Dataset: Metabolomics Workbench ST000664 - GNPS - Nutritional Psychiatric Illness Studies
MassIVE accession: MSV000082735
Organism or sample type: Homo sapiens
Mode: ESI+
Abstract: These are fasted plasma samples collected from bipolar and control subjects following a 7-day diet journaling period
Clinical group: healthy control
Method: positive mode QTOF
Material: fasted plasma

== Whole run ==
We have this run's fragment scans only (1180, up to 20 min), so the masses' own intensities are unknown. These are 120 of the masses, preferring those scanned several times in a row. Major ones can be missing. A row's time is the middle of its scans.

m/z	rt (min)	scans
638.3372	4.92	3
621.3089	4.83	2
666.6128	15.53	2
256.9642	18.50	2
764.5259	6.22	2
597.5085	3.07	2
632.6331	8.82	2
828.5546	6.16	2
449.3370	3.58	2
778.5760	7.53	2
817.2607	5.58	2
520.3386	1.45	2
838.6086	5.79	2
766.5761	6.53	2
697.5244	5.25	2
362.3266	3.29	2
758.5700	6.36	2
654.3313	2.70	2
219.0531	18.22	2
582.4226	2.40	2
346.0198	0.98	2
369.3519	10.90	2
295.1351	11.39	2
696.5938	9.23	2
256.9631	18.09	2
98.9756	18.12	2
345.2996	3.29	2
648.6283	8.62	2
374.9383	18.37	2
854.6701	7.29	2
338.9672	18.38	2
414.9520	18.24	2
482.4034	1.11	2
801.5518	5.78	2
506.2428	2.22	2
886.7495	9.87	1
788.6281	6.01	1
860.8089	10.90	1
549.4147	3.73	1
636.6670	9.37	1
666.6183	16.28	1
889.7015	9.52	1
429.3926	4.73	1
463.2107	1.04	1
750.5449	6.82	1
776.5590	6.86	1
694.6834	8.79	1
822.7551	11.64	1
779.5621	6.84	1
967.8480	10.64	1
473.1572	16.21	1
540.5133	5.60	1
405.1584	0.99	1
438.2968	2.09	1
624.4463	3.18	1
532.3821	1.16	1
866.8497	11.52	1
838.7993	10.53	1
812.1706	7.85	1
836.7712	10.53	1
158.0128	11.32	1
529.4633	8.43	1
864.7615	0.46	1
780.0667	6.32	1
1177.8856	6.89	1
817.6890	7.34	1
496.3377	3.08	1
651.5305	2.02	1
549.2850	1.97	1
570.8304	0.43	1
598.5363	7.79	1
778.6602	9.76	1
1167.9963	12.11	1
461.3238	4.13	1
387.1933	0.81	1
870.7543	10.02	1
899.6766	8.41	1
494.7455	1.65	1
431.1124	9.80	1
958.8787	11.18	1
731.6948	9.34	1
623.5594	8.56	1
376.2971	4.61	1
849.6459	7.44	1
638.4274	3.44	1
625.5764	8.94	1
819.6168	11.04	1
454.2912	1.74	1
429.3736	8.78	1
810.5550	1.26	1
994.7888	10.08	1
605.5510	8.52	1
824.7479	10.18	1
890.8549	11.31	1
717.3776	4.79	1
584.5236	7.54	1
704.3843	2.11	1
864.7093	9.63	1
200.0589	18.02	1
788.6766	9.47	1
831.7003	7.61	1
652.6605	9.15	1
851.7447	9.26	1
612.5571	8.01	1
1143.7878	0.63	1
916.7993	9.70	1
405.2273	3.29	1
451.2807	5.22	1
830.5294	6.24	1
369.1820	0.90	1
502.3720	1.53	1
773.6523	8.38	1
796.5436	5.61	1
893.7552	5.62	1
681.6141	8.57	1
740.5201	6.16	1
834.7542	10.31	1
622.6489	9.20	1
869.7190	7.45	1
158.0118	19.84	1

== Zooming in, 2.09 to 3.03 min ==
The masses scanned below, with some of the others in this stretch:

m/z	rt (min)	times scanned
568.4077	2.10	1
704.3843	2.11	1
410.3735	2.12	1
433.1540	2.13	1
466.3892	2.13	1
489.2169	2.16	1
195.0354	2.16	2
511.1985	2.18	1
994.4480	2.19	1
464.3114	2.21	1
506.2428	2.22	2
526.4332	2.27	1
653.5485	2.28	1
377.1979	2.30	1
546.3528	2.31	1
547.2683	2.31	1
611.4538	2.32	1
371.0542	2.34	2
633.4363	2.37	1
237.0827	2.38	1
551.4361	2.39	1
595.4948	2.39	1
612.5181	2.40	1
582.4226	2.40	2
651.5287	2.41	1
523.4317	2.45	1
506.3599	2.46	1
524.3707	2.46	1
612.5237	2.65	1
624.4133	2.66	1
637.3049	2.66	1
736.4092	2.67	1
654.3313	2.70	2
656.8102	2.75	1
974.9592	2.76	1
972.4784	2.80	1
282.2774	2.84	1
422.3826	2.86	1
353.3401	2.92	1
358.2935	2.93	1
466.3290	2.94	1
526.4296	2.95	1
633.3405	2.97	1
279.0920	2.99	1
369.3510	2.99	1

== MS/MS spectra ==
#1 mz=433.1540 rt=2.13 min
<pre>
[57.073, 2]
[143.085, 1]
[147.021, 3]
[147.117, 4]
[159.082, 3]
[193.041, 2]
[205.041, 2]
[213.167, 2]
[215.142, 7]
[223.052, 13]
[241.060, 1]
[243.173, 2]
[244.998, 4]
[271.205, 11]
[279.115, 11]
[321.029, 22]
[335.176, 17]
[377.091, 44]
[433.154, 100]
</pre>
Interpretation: Mass differences fit C4H8 to 377.091, H3PO4 to 335.176. Fragments with one fitting formula: 147.117 C11H15+. No confident formula. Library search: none.

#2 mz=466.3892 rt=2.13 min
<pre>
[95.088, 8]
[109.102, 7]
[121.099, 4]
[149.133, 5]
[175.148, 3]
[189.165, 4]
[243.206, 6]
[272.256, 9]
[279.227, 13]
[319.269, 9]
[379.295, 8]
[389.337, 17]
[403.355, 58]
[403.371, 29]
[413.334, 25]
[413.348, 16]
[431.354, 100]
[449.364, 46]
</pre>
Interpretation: Tentatively the lipid FA 28:4;O2 (C28H48O4, [M+NH4]+). Estimated probability 0.57.
Fragment ions: m/z 109.102 C8H13+; m/z 149.133 C11H17+; m/z 403.355 C27H47O2+ loss of CH5NO2; m/z 431.354 C28H47O3+ loss of H2O + NH3; m/z 449.364 C28H49O4+ loss of NH3

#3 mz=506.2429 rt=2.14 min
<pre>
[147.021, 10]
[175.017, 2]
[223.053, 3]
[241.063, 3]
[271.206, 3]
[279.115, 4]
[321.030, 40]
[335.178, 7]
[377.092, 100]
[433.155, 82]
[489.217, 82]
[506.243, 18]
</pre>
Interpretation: C23H42NO7P2+; most likely C23H38O7P2 as [M+NH4]+. No structure assigned. Estimated probability 0.81.
Fragment ions: m/z 147.021 C5H8O3P+; m/z 279.115 C15H20O3P+; m/z 321.030 C11H15O7P2+ loss of C12H27N; m/z 335.178 C19H28O3P+; m/z 377.092 C15H23O7P2+ loss of C8H19N; m/z 433.155 C19H31O7P2+ loss of C4H11N; m/z 489.217 C23H39O7P2+ loss of NH3; m/z 506.243 precursor
Chance of each structure for C23H38O7P2 [M+NH4]+: CC(C)(C)c1cc(C(C)(C)C)c(OP2OCC3(CO2)COP(=O)(O)OC3)c(C(C)(C)C)c1 (in silico), p=0.18; other, p=0.82

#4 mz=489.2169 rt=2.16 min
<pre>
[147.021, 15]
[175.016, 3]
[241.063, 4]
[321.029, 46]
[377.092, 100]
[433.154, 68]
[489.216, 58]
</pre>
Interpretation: Elutes with scan 3, and the two masses fit one molecule, C23H38O7P2, as [M+NH4]+ there and [M+H]+ here. The ion is then C23H39O7P2+.
Fragment ions: m/z 147.021 C5H8O3P+; m/z 321.029 C11H15O7P2+ loss of C12H24; m/z 377.092 C15H23O7P2+ loss of C8H16; m/z 433.154 C19H31O7P2+ loss of C4H8; m/z 489.216 precursor

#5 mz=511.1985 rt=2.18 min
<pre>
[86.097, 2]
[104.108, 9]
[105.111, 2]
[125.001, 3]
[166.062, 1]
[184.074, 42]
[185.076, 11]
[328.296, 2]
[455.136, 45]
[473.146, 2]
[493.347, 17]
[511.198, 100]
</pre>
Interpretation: Elutes with scan 3, and the two masses fit one molecule, C23H38O7P2, as [M+NH4]+ there and [M+Na]+ here. From this scan alone: Mass differences fit C4H8 to 455.136. Fragments with one fitting formula: 104.108 C5H14NO+. Commonly read as 104.108 (choline), though other structures fit. No confident formula. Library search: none.

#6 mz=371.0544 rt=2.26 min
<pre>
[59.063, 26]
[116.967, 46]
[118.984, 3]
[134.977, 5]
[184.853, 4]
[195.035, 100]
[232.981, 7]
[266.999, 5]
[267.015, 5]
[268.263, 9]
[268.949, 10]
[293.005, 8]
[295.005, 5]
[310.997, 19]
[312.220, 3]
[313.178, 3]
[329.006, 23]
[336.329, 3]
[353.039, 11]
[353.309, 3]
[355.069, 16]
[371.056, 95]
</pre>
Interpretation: Reads as metal adduct ion. Estimated probability 0.78.

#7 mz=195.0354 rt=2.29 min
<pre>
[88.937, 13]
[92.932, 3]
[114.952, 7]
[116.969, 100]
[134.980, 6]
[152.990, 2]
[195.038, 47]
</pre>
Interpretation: Reads as inorganic or metal-containing ion. Estimated probability 0.80.

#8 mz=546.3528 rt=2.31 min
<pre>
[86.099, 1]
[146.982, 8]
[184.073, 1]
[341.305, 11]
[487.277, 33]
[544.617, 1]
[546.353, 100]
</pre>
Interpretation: Probably LPC 18:0, C26H54NO7P, as [M+Na]+.

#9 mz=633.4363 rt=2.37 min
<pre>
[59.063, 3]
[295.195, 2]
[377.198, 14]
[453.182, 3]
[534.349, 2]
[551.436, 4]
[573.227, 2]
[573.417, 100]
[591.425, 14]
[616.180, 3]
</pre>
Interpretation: Mass differences fit C2H2O to 591.425, C2H4O2 to 573.417. No confident formula. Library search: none.

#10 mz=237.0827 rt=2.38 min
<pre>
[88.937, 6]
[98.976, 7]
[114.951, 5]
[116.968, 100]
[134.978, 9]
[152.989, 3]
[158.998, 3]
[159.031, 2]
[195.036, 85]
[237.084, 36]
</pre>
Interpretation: Reads as inorganic or metal-containing ion. Estimated probability 0.93.

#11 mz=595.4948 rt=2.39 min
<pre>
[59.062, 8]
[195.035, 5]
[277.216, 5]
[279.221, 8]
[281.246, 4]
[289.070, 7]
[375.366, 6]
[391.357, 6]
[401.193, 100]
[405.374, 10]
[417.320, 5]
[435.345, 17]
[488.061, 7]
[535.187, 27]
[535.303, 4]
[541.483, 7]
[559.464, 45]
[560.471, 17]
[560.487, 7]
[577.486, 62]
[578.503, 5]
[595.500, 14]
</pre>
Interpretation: C36H67O6+; most likely C36H66O6 as [M+H]+. No structure assigned.

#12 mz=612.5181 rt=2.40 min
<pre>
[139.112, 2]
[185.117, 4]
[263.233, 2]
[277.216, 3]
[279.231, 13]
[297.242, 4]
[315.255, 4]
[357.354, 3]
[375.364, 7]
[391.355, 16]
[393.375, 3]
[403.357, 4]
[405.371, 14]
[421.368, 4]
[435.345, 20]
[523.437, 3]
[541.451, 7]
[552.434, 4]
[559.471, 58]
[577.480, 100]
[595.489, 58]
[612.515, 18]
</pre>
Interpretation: Appears at about the same time as scan 11, and together they fit one molecule, C36H66O6, as [M+H]+ there and [M+NH4]+ here. That would make the ion C36H70NO6+.
Fragment ions: m/z 279.231 C18H31O2+; m/z 297.242 C18H33O3+; m/z 375.364 C26H47O+; m/z 405.371 C27H49O2+; m/z 421.368 C27H49O3+ loss of C9H21NO3; m/z 559.471 C36H63O4+ loss of 2 H2O + NH3; m/z 577.480 C36H65O5+ loss of H2O + NH3; m/z 612.515 precursor

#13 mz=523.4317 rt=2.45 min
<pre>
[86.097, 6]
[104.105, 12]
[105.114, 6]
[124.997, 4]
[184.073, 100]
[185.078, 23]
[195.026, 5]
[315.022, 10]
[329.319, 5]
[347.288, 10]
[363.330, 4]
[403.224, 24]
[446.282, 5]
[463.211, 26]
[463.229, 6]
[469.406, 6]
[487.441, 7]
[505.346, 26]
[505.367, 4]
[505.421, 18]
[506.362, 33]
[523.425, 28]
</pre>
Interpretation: Mass differences fit H2O to 505.421. Fragments with one fitting formula: 105.114 C3H13N4+, 86.097 C5H12N+. No confident formula. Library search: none.

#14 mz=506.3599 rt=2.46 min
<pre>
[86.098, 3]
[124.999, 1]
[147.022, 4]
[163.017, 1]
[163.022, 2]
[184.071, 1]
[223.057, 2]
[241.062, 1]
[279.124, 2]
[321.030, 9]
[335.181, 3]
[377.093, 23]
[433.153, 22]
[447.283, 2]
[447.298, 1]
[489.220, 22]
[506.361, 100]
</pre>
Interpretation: Tentative composition C26H53NO6P+.

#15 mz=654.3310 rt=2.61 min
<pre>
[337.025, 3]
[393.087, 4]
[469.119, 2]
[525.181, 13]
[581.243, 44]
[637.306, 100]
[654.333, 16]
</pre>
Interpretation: Tentative composition C33H54NO8P2+. Estimated probability 0.51.
Fragment ions: m/z 525.181 C25H35O8P2+ loss of C8H19N; m/z 581.243 C29H43O8P2+ loss of C4H11N; m/z 637.306 C33H51O8P2+ loss of NH3; m/z 654.333 precursor
Chance of each structure for C33H50O8P2 [M+NH4]+: CC(C)(C)c1ccc(OP2(=O)OCC3(CO2)COP(=O)(Oc2ccc(C(C)(C)C)cc2C(C)(C)C)OC3)c(C(C)(C)C)c1, p=0.38; other, p=0.62

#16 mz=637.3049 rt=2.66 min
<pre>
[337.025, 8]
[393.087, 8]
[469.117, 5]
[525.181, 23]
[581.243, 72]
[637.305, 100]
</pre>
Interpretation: Tentative composition C33H51O8P2+. This ion alone may not settle the call. Estimated probability 0.72.
Fragment ions: m/z 393.087 C15H23O8P2+; m/z 469.117 C21H27O8P2+ loss of C12H24; m/z 525.181 C25H35O8P2+ loss of C8H16; m/z 581.243 C29H43O8P2+ loss of C4H8; m/z 637.305 precursor

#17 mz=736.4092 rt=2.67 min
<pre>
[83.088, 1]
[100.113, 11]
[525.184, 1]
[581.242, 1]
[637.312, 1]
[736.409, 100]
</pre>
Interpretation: Fragments with one fitting formula: 100.113 C6H14N+. Formula candidates: C35H62NO15+ 0.17. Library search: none.

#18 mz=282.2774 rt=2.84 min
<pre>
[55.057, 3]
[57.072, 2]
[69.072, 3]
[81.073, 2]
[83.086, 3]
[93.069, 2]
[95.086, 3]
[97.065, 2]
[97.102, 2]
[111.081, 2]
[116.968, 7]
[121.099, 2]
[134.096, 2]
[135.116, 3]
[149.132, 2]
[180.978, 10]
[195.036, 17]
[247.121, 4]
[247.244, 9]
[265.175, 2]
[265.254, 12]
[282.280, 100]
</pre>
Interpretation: Ion formula C18H36NO+; adduct and structure open. This scan alone may not settle the call.

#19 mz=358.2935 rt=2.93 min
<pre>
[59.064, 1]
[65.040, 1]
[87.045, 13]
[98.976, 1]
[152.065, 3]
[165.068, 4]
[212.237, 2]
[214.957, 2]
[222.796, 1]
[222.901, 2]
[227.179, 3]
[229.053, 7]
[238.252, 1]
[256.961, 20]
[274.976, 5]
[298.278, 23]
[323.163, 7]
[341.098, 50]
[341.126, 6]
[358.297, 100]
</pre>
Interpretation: Tentative composition C20H40NO4+. This scan alone may not settle the call.

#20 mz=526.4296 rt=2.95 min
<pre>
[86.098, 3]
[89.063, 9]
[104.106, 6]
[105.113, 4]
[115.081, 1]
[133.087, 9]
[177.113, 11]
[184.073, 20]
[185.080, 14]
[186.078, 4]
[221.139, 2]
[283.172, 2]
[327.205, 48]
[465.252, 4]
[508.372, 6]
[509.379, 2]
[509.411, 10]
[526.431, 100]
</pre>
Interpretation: Fragments with one fitting formula: 133.087 C6H13O3+, 105.113 C3H13N4+. Commonly read as 133.087 (polyethylene glycol unit), though other structures fit. No confident formula. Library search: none.

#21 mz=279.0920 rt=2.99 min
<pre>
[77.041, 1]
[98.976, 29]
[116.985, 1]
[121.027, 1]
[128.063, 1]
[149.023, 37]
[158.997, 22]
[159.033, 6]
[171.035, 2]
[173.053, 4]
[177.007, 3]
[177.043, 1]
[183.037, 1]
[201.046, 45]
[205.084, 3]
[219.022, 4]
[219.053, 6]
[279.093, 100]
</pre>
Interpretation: [M+H]+ of C18H15OP: Triphenylphosphine oxide, O=P(c1ccccc1)(c1ccccc1)c1ccccc1, or an isomer much like it.

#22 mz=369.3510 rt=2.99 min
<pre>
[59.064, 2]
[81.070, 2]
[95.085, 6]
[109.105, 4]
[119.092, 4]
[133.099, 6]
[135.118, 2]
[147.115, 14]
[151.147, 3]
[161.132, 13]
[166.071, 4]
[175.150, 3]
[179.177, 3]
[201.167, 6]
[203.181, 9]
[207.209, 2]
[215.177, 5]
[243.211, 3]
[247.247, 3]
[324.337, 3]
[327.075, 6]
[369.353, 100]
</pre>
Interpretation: Ion formula C27H45+; adduct and structure open.

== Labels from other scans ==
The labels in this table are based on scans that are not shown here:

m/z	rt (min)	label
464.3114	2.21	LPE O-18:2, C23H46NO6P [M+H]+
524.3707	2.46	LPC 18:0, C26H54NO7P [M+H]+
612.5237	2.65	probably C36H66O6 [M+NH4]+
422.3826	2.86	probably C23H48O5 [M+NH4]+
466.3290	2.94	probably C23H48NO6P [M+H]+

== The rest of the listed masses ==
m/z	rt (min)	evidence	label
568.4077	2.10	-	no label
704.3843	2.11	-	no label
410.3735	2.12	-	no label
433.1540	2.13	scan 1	no label
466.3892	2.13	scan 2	tentatively FA 28:4;O2, C28H48O4 [M+NH4]+
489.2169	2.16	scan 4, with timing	probably [M+H]+ of the molecule that gives 506.2428 (C23H38O7P2)
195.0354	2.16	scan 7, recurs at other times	probably an inorganic or metal-containing ion (perhaps background, or a peak's tail)
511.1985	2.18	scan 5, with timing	probably [M+Na]+ of the molecule that gives 506.2428 (C23H38O7P2)
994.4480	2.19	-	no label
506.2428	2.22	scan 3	probably C23H38O7P2 [M+NH4]+
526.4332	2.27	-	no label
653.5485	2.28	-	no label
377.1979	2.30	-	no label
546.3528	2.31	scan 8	likely LPC 18:0, C26H54NO7P [M+Na]+
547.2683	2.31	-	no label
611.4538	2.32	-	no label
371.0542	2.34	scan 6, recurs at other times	probably a metal adduct ion (perhaps background, or a peak's tail)
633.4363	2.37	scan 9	no label
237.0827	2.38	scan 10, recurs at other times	probably an inorganic or metal-containing ion (perhaps background, or a peak's tail)
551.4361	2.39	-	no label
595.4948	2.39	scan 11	probably C36H66O6 [M+H]+
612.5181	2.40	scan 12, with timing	probably [M+NH4]+ of the molecule that gives 595.4948 (C36H66O6)
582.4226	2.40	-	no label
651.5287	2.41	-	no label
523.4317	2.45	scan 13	no label
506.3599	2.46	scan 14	tentatively C26H53NO6P+
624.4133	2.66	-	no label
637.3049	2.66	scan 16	tentatively C33H51O8P2+
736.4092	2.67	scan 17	no label
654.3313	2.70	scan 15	tentatively C33H54NO8P2+
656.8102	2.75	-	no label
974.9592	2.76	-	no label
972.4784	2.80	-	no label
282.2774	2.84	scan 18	probably C18H36NO+
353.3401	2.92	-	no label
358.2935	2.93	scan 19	tentatively C20H40NO4+
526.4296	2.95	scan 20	no label
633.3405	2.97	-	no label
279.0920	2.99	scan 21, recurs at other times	likely Triphenylphosphine oxide or an isomer, C18H15OP [M+H]+, usually a lab contaminant (perhaps background, or a peak's tail)
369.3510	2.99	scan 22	probably C27H45+

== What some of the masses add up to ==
- At 2.22 min, 3 masses probably come from one molecule, C23H38O7P2: 506.2428 [M+NH4]+, 489.2169 [M+H]+ and 511.1985 [M+Na]+.
- At 2.39 min, 2 masses probably come from one molecule, C36H66O6: 595.4948 [M+H]+ and 612.5181 [M+NH4]+.